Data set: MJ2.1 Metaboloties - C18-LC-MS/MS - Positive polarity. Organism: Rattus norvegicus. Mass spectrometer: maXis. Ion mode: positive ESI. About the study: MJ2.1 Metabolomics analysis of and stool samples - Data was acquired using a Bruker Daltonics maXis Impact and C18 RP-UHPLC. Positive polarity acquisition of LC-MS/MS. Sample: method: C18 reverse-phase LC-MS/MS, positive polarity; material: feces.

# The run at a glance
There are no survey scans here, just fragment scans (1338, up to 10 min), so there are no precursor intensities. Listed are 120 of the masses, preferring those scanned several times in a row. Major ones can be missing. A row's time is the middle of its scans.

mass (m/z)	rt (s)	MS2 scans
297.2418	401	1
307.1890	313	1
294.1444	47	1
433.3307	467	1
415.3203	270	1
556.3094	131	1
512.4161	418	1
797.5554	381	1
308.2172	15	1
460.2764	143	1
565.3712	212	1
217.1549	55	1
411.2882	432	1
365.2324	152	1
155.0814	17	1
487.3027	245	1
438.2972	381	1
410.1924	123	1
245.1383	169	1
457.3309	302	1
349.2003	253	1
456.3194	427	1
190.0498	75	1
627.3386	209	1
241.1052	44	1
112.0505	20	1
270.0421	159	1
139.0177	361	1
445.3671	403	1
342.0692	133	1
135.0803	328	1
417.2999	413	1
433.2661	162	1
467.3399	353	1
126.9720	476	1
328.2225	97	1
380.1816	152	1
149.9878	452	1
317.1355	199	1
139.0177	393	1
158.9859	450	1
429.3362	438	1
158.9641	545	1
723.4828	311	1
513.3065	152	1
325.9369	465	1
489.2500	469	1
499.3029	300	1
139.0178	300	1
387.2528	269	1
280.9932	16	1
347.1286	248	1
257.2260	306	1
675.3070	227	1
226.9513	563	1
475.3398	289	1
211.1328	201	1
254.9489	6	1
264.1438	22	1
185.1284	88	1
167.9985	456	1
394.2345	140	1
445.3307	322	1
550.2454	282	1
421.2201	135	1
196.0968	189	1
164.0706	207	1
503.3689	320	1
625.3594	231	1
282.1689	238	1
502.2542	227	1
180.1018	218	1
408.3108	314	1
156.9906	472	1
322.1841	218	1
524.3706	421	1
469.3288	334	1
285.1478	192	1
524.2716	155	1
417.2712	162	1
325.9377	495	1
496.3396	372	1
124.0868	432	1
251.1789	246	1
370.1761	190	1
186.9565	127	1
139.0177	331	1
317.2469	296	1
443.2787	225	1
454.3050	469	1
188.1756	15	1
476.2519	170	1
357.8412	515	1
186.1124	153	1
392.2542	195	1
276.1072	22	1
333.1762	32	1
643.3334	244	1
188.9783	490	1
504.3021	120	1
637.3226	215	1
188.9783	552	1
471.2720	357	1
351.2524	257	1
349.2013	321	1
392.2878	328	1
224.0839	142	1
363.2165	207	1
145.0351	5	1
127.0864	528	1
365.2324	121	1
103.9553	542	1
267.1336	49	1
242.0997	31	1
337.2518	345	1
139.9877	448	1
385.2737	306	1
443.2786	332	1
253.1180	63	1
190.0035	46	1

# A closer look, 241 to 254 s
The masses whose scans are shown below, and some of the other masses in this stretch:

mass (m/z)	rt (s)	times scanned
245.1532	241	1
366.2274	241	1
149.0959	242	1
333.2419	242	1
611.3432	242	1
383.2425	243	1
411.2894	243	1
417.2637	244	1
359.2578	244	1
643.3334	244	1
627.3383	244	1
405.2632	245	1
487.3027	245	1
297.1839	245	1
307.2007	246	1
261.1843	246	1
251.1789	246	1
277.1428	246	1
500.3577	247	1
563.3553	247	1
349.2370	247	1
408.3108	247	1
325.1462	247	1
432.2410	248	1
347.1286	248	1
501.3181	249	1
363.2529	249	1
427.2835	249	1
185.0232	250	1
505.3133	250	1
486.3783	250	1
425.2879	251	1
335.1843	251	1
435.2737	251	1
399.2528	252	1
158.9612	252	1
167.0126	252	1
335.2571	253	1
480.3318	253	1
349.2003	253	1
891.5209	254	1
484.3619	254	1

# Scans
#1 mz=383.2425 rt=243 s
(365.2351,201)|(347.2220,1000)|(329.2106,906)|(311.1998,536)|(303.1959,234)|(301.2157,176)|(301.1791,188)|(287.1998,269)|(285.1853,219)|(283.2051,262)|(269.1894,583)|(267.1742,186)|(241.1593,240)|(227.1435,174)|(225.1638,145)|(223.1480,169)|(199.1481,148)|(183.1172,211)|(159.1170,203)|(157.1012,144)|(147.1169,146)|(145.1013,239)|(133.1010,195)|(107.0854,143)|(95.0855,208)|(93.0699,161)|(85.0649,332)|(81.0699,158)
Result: Ion C21H35O6+, likely [M+H]+ of C21H34O6; structure open. (p = 0.95). Class: Steroids and steroid derivatives.
Peak assignments:
  m/z 81.0699 C6H9+
  m/z 85.0649 C5H9O+
  m/z 93.0699 C7H9+
  m/z 95.0855 C7H11+
  m/z 107.0854 C8H11+
  m/z 133.1010 C10H13+
  m/z 145.1013 C11H13+
  m/z 147.1169 C11H15+
  m/z 157.1012 C12H13+
  m/z 159.1170 C12H15+
  m/z 183.1172 C14H15+
  m/z 199.1481 C15H19+
  m/z 267.1742 C19H23O+
  m/z 269.1894 C19H25O+
  m/z 283.2051 C20H27O+
  m/z 285.1853 C19H25O2+
  m/z 287.1998 C19H27O2+
  m/z 301.1791 C19H25O3+
  m/z 301.2157 C20H29O2+
  m/z 303.1959 C19H27O3+
  m/z 311.1998 C21H27O2+
  m/z 329.2106 C21H29O3+ (loss of 3 H2O)
  m/z 347.2220 C21H31O4+ (loss of 2 H2O)

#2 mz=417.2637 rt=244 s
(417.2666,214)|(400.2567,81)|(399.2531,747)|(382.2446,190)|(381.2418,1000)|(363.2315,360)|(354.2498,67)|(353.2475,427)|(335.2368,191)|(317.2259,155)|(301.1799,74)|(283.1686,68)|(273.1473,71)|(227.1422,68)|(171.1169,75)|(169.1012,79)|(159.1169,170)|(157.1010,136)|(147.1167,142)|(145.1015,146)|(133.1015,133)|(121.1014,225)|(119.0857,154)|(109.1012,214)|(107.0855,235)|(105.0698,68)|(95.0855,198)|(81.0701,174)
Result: Level 3: related to the [M+H]+ ion of Dehydrocholic acid, CC(CCC(=O)O)C1CCC2C3C(=O)CC4CC(=O)CCC4(C)C3CC(=O)C12C, with +CH2 (+14.0157 Da). So [M+H]+ of C25H36O5. The scaffold is a hypothesis.
Peak assignments:
  m/z 81.0701 C6H9+
  m/z 95.0855 C7H11+
  m/z 105.0698 C8H9+
  m/z 107.0855 C8H11+
  m/z 109.1012 C8H13+
  m/z 119.0857 C9H11+
  m/z 121.1014 C9H13+
  m/z 133.1015 C10H13+
  m/z 145.1015 C11H13+
  m/z 147.1167 C11H15+
  m/z 157.1010 C12H13+
  m/z 159.1169 C12H15+
  m/z 169.1012 C13H13+
  m/z 171.1169 C13H15+
  m/z 227.1422 C16H19O+ (loss of C9H18O4)
  m/z 317.2259 C24H29+
  m/z 335.2368 C24H31O+
  m/z 353.2475 C24H33O2+ (loss of CH2O2 + H2O)
  m/z 363.2315 C25H31O2+ (loss of 3 H2O)
  m/z 381.2418 C25H33O3+ (loss of 2 H2O)
  m/z 399.2531 C25H35O4+ (loss of H2O)
  m/z 417.2666 C25H37O5+ (precursor)

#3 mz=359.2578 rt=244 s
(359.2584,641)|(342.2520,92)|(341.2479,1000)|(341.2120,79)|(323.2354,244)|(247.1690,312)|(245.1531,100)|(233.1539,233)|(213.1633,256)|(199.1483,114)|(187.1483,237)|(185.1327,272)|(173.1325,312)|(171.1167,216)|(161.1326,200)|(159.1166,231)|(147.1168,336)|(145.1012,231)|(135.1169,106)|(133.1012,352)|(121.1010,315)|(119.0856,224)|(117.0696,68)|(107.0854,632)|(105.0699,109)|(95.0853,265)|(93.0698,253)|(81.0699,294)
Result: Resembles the [M+H-2H2O]+ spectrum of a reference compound (CC(CCC(=O)O)C1CCC2C3C(O)C(C)C4CC(O)CCC4(C)C3CC(O)C12C, m/z 387.2894); the precursor differs by -C2H4. Ion formula C23H35O3+. The formula is firmer than the structure.
Peak assignments:
  m/z 81.0699 C6H9+
  m/z 93.0698 C7H9+
  m/z 95.0853 C7H11+
  m/z 105.0699 C8H9+
  m/z 107.0854 C8H11+
  m/z 117.0696 C9H9+
  m/z 119.0856 C9H11+
  m/z 121.1010 C9H13+
  m/z 133.1012 C10H13+
  m/z 135.1169 C10H15+
  m/z 145.1012 C11H13+
  m/z 147.1168 C11H15+
  m/z 159.1166 C12H15+
  m/z 161.1326 C12H17+ (loss of C11H18O3)
  m/z 171.1167 C13H15+ (loss of C10H20O3)
  m/z 173.1325 C13H17+ (loss of C10H18O3)
  m/z 185.1327 C14H17+ (loss of C9H18O3)
  m/z 187.1483 C14H19+ (loss of C9H16O3)
  m/z 199.1483 C15H19+ (loss of C8H16O3)
  m/z 213.1633 C16H21+ (loss of C7H14O3)
  m/z 233.1539 C15H21O2+ (loss of C8H14O)
  m/z 245.1531 C16H21O2+ (loss of C7H14O)
  m/z 247.1690 C16H23O2+ (loss of C7H12O)
  m/z 323.2354 C23H31O+ (loss of 2 H2O)
  m/z 341.2479 C23H33O2+ (loss of H2O)
  m/z 359.2584 C23H35O3+ (precursor)

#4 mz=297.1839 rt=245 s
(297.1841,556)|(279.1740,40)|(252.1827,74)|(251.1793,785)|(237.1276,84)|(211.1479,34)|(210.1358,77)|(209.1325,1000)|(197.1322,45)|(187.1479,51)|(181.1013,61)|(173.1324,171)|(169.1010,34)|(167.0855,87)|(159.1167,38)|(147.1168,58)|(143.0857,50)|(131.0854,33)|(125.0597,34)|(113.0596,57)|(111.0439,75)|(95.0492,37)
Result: Tentatively CC(C)c1ccc2c(c1)CCC1C3=C(CCC21C)C(=O)OC3 or a related isomer (C20H24O2, [M+H]+). (p = 0.52).
Chance of each structure for C20H24O2 [M+H]+:
  CC(C)c1ccc2c(c1)CCC1C3=C(CCC21C)C(=O)OC3 (0.26)
  other (0.74)
Peak assignments:
  m/z 111.0439 C6H7O2+ (loss of C14H18)
  m/z 113.0596 C6H9O2+ (loss of C14H16)
  m/z 143.0857 C11H11+ (loss of C9H14O2)
  m/z 147.1168 C11H15+ (loss of C9H10O2)
  m/z 167.0855 C13H11+ (loss of C7H14O2)
  m/z 173.1324 C13H17+ (loss of C7H8O2)
  m/z 181.1013 C14H13+ (loss of C6H12O2)
  m/z 187.1479 C14H19+ (loss of C6H6O2)
  m/z 197.1322 C15H17+ (loss of C5H8O2)
  m/z 209.1325 C16H17+ (loss of C4H8O2)
  m/z 237.1276 C17H17O+ (loss of C3H8O)
  m/z 251.1793 C19H23+ (loss of CH2O2)
  m/z 279.1740 C20H23O+ (loss of H2O)
  m/z 297.1841 C20H25O2+ (precursor)

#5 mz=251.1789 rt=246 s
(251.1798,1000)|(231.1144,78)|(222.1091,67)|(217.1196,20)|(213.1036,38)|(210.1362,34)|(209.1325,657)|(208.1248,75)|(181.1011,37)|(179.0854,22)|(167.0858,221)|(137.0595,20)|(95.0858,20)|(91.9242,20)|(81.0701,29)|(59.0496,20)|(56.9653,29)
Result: The ion is C19H23+. (p = 1.00).
Peak assignments:
  m/z 81.0701 C6H9+ (loss of C13H14)
  m/z 167.0858 C13H11+ (loss of C6H12)
  m/z 181.1011 C14H13+ (loss of C5H10)
  m/z 208.1248 C16H16+•
  m/z 209.1325 C16H17+ (loss of C3H6)
  m/z 251.1798 C19H23+ (precursor)

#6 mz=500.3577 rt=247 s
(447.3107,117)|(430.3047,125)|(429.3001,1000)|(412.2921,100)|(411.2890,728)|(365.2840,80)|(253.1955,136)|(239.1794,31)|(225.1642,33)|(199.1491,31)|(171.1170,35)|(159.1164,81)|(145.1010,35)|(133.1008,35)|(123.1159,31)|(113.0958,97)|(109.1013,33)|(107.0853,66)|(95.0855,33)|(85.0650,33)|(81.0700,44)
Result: Tentatively CC(CCC(=O)C(O)C(O)CO)C1CCC2C3C(O)CC4CC(O)CCC4(C)C3CC(O)C12C or a related isomer (C27H46O7, [M+NH4]+). (p = 0.51).
Peak assignments:
  m/z 81.0700 C6H9+
  m/z 107.0853 C8H11+
  m/z 113.0958 C7H13O+
  m/z 159.1164 C12H15+
  m/z 253.1955 C19H25+
  m/z 365.2840 C26H37O+
  m/z 411.2890 C27H39O3+
  m/z 429.3001 C27H41O4+
  m/z 447.3107 C27H43O5+ (loss of 2 H2O + NH3)

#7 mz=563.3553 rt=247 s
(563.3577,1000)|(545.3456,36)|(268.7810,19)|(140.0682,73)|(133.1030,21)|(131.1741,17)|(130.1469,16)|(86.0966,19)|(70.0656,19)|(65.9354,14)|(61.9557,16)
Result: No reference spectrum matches. No confident formula. Mass differences fit H2O to 545.3456. Low-mass fragments fit 86.0966 C5H12N+, 70.0656 C4H8N+. Commonly read as 86.0966 (leucine or isoleucine immonium), 70.0656 (proline immonium), though other structures fit.

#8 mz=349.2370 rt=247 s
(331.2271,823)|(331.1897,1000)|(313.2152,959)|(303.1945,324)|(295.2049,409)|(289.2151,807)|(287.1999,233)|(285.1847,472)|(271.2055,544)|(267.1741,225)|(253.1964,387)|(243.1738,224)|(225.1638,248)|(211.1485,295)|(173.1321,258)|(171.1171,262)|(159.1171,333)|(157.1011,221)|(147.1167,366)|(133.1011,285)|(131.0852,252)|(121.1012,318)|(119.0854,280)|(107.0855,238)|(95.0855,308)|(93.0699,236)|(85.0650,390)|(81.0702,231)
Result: Ion C21H33O4+, likely [M+H]+ of C21H32O4; structure open. (p = 0.90).
Chance of each structure for C21H32O4 [M+H]+:
  CC(=O)C1(O)CCC2C3CCC4CC(O)CCC4(C)C3C(=O)CC21C (0.35)
  CC(=O)C1CCC2C3CCC4CC(O)C(O)CC4(C)C3C(=O)CC12C (0.09)
  Alfadolone, CC12CC(=O)C3C(CCC4CC(O)CCC43C)C1CCC2C(=O)CO (0.08)
  CC(=O)C1CCC2C3CCC4CC(=O)C(O)(O)CC4(C)C3CCC12C (0.04)
  CC(=O)C1CCC2C3CCC4CC5(O)CCC4(C)C3(O5)C(O)CC12C (0.03)
  other (0.41)
Peak assignments:
  m/z 81.0702 C6H9+
  m/z 85.0650 C5H9O+
  m/z 93.0699 C7H9+
  m/z 95.0855 C7H11+
  m/z 107.0855 C8H11+
  m/z 119.0854 C9H11+
  m/z 121.1012 C9H13+
  m/z 131.0852 C10H11+
  m/z 133.1011 C10H13+
  m/z 147.1167 C11H15+
  m/z 157.1011 C12H13+ (loss of C9H20O4)
  m/z 159.1171 C12H15+ (loss of C9H18O4)
  m/z 171.1171 C13H15+ (loss of C8H18O4)
  m/z 173.1321 C13H17+ (loss of C8H16O4)
  m/z 243.1738 C17H23O+ (loss of C4H10O3)
  m/z 253.1964 C19H25+
  m/z 267.1741 C19H23O+
  m/z 271.2055 C19H27O+ (loss of C2H6O3)
  m/z 285.1847 C19H25O2+
  m/z 287.1999 C19H27O2+ (loss of C2H6O2)
  m/z 289.2151 C19H29O2+ (loss of C2H4O2)
  m/z 295.2049 C21H27O+ (loss of 3 H2O)
  m/z 303.1945 C19H27O3+ (loss of C2H6O)
  m/z 313.2152 C21H29O2+ (loss of 2 H2O)
  m/z 331.2271 C21H31O3+ (loss of H2O)

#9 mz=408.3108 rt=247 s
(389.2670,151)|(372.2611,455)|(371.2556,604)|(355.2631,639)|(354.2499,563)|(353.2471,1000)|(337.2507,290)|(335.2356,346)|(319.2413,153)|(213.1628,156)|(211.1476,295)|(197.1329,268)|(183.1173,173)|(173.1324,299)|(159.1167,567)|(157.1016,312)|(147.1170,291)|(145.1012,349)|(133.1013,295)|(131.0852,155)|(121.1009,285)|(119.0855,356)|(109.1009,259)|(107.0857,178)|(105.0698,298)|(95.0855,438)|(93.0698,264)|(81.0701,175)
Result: The ion is C24H42NO4+. (p = 1.00).
Chance of each structure for C24H38O4 [M+NH4]+:
  Apocholic acid, CC(CCC(=O)O)C1CCC2=C3CCC4CC(O)CCC4(C)C3CC(O)C21C (0.27)
  7alpha-hydroxy-3-oxo-5beta-cholan-24-oate, CC(CCC(=O)O)C1CCC2C3C(O)CC4CC(=O)CCC4(C)C3CCC12C (0.16)
  other (0.57)
Peak assignments:
  m/z 81.0701 C6H9+
  m/z 93.0698 C7H9+
  m/z 95.0855 C7H11+
  m/z 105.0698 C8H9+
  m/z 107.0857 C8H11+
  m/z 109.1009 C8H13+
  m/z 119.0855 C9H11+
  m/z 121.1009 C9H13+
  m/z 131.0852 C10H11+
  m/z 133.1013 C10H13+
  m/z 145.1012 C11H13+
  m/z 147.1170 C11H15+
  m/z 157.1016 C12H13+
  m/z 159.1167 C12H15+
  m/z 173.1324 C13H17+
  m/z 183.1173 C14H15+
  m/z 197.1329 C15H17+
  m/z 211.1476 C16H19+
  m/z 213.1628 C16H21+
  m/z 319.2413 C24H31+
  m/z 355.2631 C24H35O2+ (loss of 2 H2O + NH3)

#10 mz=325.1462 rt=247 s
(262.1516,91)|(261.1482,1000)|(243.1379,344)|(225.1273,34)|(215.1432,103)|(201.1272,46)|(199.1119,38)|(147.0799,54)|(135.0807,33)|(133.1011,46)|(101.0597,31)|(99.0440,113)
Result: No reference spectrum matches. Candidate ion formulas, none certain: C17H25O4S+, score 0.30. Low-mass fragments fit 99.0440 C5H7O2+.

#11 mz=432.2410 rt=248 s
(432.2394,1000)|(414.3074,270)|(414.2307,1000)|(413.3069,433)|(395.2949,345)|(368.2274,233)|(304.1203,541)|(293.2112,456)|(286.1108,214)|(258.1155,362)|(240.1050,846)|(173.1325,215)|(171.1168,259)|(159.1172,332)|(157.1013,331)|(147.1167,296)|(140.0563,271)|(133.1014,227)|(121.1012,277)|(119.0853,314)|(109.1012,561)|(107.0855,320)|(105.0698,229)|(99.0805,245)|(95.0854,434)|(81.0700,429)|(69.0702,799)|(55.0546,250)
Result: Ion formula probably C21H38NO6S+. (p = 0.50).
Peak assignments:
  m/z 55.0546 C4H7+
  m/z 69.0702 C5H9+
  m/z 81.0700 C6H9+
  m/z 95.0854 C7H11+
  m/z 99.0805 C6H11O+
  m/z 105.0698 C8H9+
  m/z 107.0855 C8H11+
  m/z 109.1012 C8H13+
  m/z 119.0853 C9H11+
  m/z 121.1012 C9H13+
  m/z 133.1014 C10H13+
  m/z 140.0563 C3H10NO5+
  m/z 147.1167 C11H15+
  m/z 157.1013 C12H13+
  m/z 159.1172 C12H15+
  m/z 171.1168 C13H15+
  m/z 173.1325 C13H17+
  m/z 240.1050 C12H18NO2S+ (loss of C9H20O4)
  m/z 258.1155 C12H20NO3S+ (loss of C9H18O3)
  m/z 286.1108 C13H20NO4S+ (loss of C8H18O2)
  m/z 293.2112 C18H29O3+ (loss of C3H9NO3S)
  m/z 304.1203 C13H22NO5S+ (loss of C8H16O)
  m/z 368.2274 C20H34NO3S+ (loss of CH2O2 + H2O)
  m/z 414.2307 C21H36NO5S+ (loss of H2O)
  m/z 432.2394 C21H38NO6S+ (precursor)

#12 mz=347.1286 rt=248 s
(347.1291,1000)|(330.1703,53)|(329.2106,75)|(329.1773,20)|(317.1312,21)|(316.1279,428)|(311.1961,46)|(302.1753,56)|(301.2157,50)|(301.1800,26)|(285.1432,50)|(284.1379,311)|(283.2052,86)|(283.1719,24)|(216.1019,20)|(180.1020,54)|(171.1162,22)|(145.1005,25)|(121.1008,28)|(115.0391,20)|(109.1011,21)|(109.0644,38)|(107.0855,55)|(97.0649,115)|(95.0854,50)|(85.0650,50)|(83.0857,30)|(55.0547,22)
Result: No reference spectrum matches. No confident formula. Low-mass fragments fit 171.1162 C13H15+, 145.1005 C11H13+, 121.1008 C9H13+, 109.1011 C8H13+, 107.0855 C8H11+, 97.0649 C6H9O+, 95.0854 C7H11+, 85.0650 C5H9O+, 83.0857 C6H11+, 55.0547 C4H7+.

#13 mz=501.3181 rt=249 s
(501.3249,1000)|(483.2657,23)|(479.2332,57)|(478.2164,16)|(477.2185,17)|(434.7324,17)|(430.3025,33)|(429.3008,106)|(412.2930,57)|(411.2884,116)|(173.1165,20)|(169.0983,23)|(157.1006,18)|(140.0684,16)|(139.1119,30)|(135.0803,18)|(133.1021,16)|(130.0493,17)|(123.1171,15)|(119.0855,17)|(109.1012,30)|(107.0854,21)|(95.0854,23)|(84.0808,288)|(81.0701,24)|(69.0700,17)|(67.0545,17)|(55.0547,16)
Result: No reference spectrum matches. No confident formula. Low-mass fragments fit 157.1006 C12H13+, 139.1119 C9H15O+, 130.0493 C5H8NO3+, 123.1171 C9H15+, 119.0855 C9H11+, 109.1012 C8H13+, 107.0854 C8H11+, 95.0854 C7H11+, 84.0808 C5H10N+, 81.0701 C6H9+, 69.0700 C5H9+, 67.0545 C5H7+, 55.0547 C4H7+. Commonly read as 84.0808 (lysine or pipecolate immonium), though other structures fit.

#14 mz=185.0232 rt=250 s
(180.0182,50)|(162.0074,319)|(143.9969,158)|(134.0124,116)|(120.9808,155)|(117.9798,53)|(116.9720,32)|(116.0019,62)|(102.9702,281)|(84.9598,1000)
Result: Likely calcium adduct ion: CaC5H9N2O3+. (p = 0.93)

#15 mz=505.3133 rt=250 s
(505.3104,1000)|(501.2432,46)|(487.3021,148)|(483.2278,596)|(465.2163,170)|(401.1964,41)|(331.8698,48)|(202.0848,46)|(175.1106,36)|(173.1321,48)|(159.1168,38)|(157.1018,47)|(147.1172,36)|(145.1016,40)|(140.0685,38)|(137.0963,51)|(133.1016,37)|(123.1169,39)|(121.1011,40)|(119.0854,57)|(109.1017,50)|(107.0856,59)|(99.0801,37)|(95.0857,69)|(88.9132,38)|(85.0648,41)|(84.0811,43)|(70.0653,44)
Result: Appears at about the same time as scan 6, and together they fit one molecule, C27H46O7, as [M+NH4]+ there and [M+Na]+ here. The ion is then C27H46NaO7+.

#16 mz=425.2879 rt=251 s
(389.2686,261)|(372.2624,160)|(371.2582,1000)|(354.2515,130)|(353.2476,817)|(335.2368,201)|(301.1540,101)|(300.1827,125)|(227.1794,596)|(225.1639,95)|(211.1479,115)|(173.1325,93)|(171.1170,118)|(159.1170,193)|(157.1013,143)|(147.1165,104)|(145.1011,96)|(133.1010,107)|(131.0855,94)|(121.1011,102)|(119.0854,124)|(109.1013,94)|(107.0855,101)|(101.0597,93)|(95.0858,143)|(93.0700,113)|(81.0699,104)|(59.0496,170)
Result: The ion is C24H41O6+. (p = 1.00). Class: Steroids and steroid derivatives.
Peak assignments:
  m/z 59.0496 C3H7O+
  m/z 81.0699 C6H9+
  m/z 93.0700 C7H9+
  m/z 95.0858 C7H11+
  m/z 101.0597 C5H9O2+
  m/z 107.0855 C8H11+
  m/z 109.1013 C8H13+
  m/z 119.0854 C9H11+
  m/z 121.1011 C9H13+
  m/z 131.0855 C10H11+
  m/z 133.1010 C10H13+
  m/z 145.1011 C11H13+
  m/z 147.1165 C11H15+
  m/z 157.1013 C12H13+
  m/z 159.1170 C12H15+
  m/z 171.1170 C13H15+
  m/z 173.1325 C13H17+
  m/z 211.1479 C16H19+
  m/z 225.1639 C17H21+
  m/z 227.1794 C17H23+
  m/z 335.2368 C24H31O+
  m/z 353.2476 C24H33O2+
  m/z 371.2582 C24H35O3+ (loss of 3 H2O)
  m/z 389.2686 C24H37O4+ (loss of 2 H2O)

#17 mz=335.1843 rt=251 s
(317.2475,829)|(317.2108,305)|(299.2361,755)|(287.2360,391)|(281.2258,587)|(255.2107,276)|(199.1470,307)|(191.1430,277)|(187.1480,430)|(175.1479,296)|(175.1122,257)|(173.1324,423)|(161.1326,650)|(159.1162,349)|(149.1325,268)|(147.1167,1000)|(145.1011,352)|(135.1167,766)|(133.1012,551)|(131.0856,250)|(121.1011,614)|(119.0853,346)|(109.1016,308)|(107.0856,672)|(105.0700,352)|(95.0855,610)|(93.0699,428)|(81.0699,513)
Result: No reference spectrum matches. No confident formula. Mass differences fit C6H10O5 to 173.1324. Low-mass fragments fit 173.1324 C13H17+, 161.1326 C12H17+, 159.1162 C12H15+, 149.1325 C11H17+, 147.1167 C11H15+, 145.1011 C11H13+, 135.1167 C10H15+, 133.1012 C10H13+, 131.0856 C10H11+, 121.1011 C9H13+, 119.0853 C9H11+, 109.1016 C8H13+, 107.0856 C8H11+, 105.0700 C8H9+, 95.0855 C7H11+, 93.0699 C7H9+, 81.0699 C6H9+.

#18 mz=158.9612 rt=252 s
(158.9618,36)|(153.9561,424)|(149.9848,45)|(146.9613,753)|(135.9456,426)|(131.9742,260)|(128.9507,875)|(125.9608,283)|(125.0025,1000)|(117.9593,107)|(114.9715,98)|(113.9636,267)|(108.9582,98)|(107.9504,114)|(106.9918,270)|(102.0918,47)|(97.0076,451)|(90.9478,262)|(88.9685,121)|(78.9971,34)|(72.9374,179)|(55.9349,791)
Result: Likely inorganic or metal-containing ion. (p = 0.80)

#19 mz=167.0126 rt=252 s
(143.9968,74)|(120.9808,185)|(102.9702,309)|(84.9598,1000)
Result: Likely inorganic or metal-containing ion. (p = 0.80)

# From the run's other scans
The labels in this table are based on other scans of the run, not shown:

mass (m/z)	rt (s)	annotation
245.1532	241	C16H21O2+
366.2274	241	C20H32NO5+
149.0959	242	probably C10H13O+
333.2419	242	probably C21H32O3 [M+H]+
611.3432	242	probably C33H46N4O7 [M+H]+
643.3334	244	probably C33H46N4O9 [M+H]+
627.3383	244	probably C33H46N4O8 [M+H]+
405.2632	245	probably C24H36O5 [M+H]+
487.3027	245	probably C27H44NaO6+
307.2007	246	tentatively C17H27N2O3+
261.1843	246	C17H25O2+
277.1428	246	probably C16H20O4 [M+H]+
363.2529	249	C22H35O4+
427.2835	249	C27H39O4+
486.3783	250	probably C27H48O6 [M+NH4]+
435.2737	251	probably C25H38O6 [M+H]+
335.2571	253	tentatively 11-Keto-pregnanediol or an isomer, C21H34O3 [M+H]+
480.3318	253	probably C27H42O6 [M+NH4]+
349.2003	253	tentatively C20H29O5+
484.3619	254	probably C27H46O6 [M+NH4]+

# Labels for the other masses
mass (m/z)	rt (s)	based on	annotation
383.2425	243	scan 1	probably C21H34O6 [M+H]+
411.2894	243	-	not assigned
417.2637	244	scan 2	probably C25H36O5 [M+H]+
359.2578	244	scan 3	C23H35O3+
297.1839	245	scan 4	tentatively CC(C)c1ccc2c(c1)CCC1C3=C(CCC21C)C(=O)OC3 or an isomer, C20H24O2 [M+H]+
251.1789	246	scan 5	C19H23+
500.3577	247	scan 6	tentatively CC(CCC(=O)C(O)C(O)CO)C1CCC2C3C(O)CC4CC(O)CCC4(C)C3CC(O)C12C or an isomer, C27H46O7 [M+NH4]+
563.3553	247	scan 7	not assigned
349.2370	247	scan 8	probably C21H32O4 [M+H]+
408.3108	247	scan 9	C24H42NO4+
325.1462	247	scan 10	not assigned
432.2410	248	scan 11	tentatively C21H38NO6S+
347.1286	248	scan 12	not assigned
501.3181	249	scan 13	not assigned
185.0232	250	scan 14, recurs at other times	probably a calcium adduct ion (perhaps background, or a peak's tail)
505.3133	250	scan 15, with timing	probably [M+Na]+ of the molecule that gives 500.3577 (C27H46O7)
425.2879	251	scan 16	C24H41O6+
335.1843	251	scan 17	not assigned
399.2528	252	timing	probably [M+H-2H2O]+ of the molecule that gives 435.2737 (C25H38O6)
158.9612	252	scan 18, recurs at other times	probably an inorganic or metal-containing ion (perhaps background, or a peak's tail)
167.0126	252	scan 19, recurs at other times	probably an inorganic or metal-containing ion (perhaps background, or a peak's tail)
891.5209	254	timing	probably [2M+Na]+ of the molecule that gives 435.2737 (C25H38O6)

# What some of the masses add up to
- At 247 s, 2 masses probably come from one molecule, tentatively CC(CCC(=O)C(O)C(O)CO)C1CCC2C3C(O)CC4CC(O)CCC4(C)C3CC(O)C12C or an isomer (C27H46O7): 500.3577 [M+NH4]+ and 505.3133 [M+Na]+.
- At 251 s, 3 masses probably come from one molecule, C25H38O6: 435.2737 [M+H]+, 399.2528 [M+H-2H2O]+ and 891.5209 [2M+Na]+.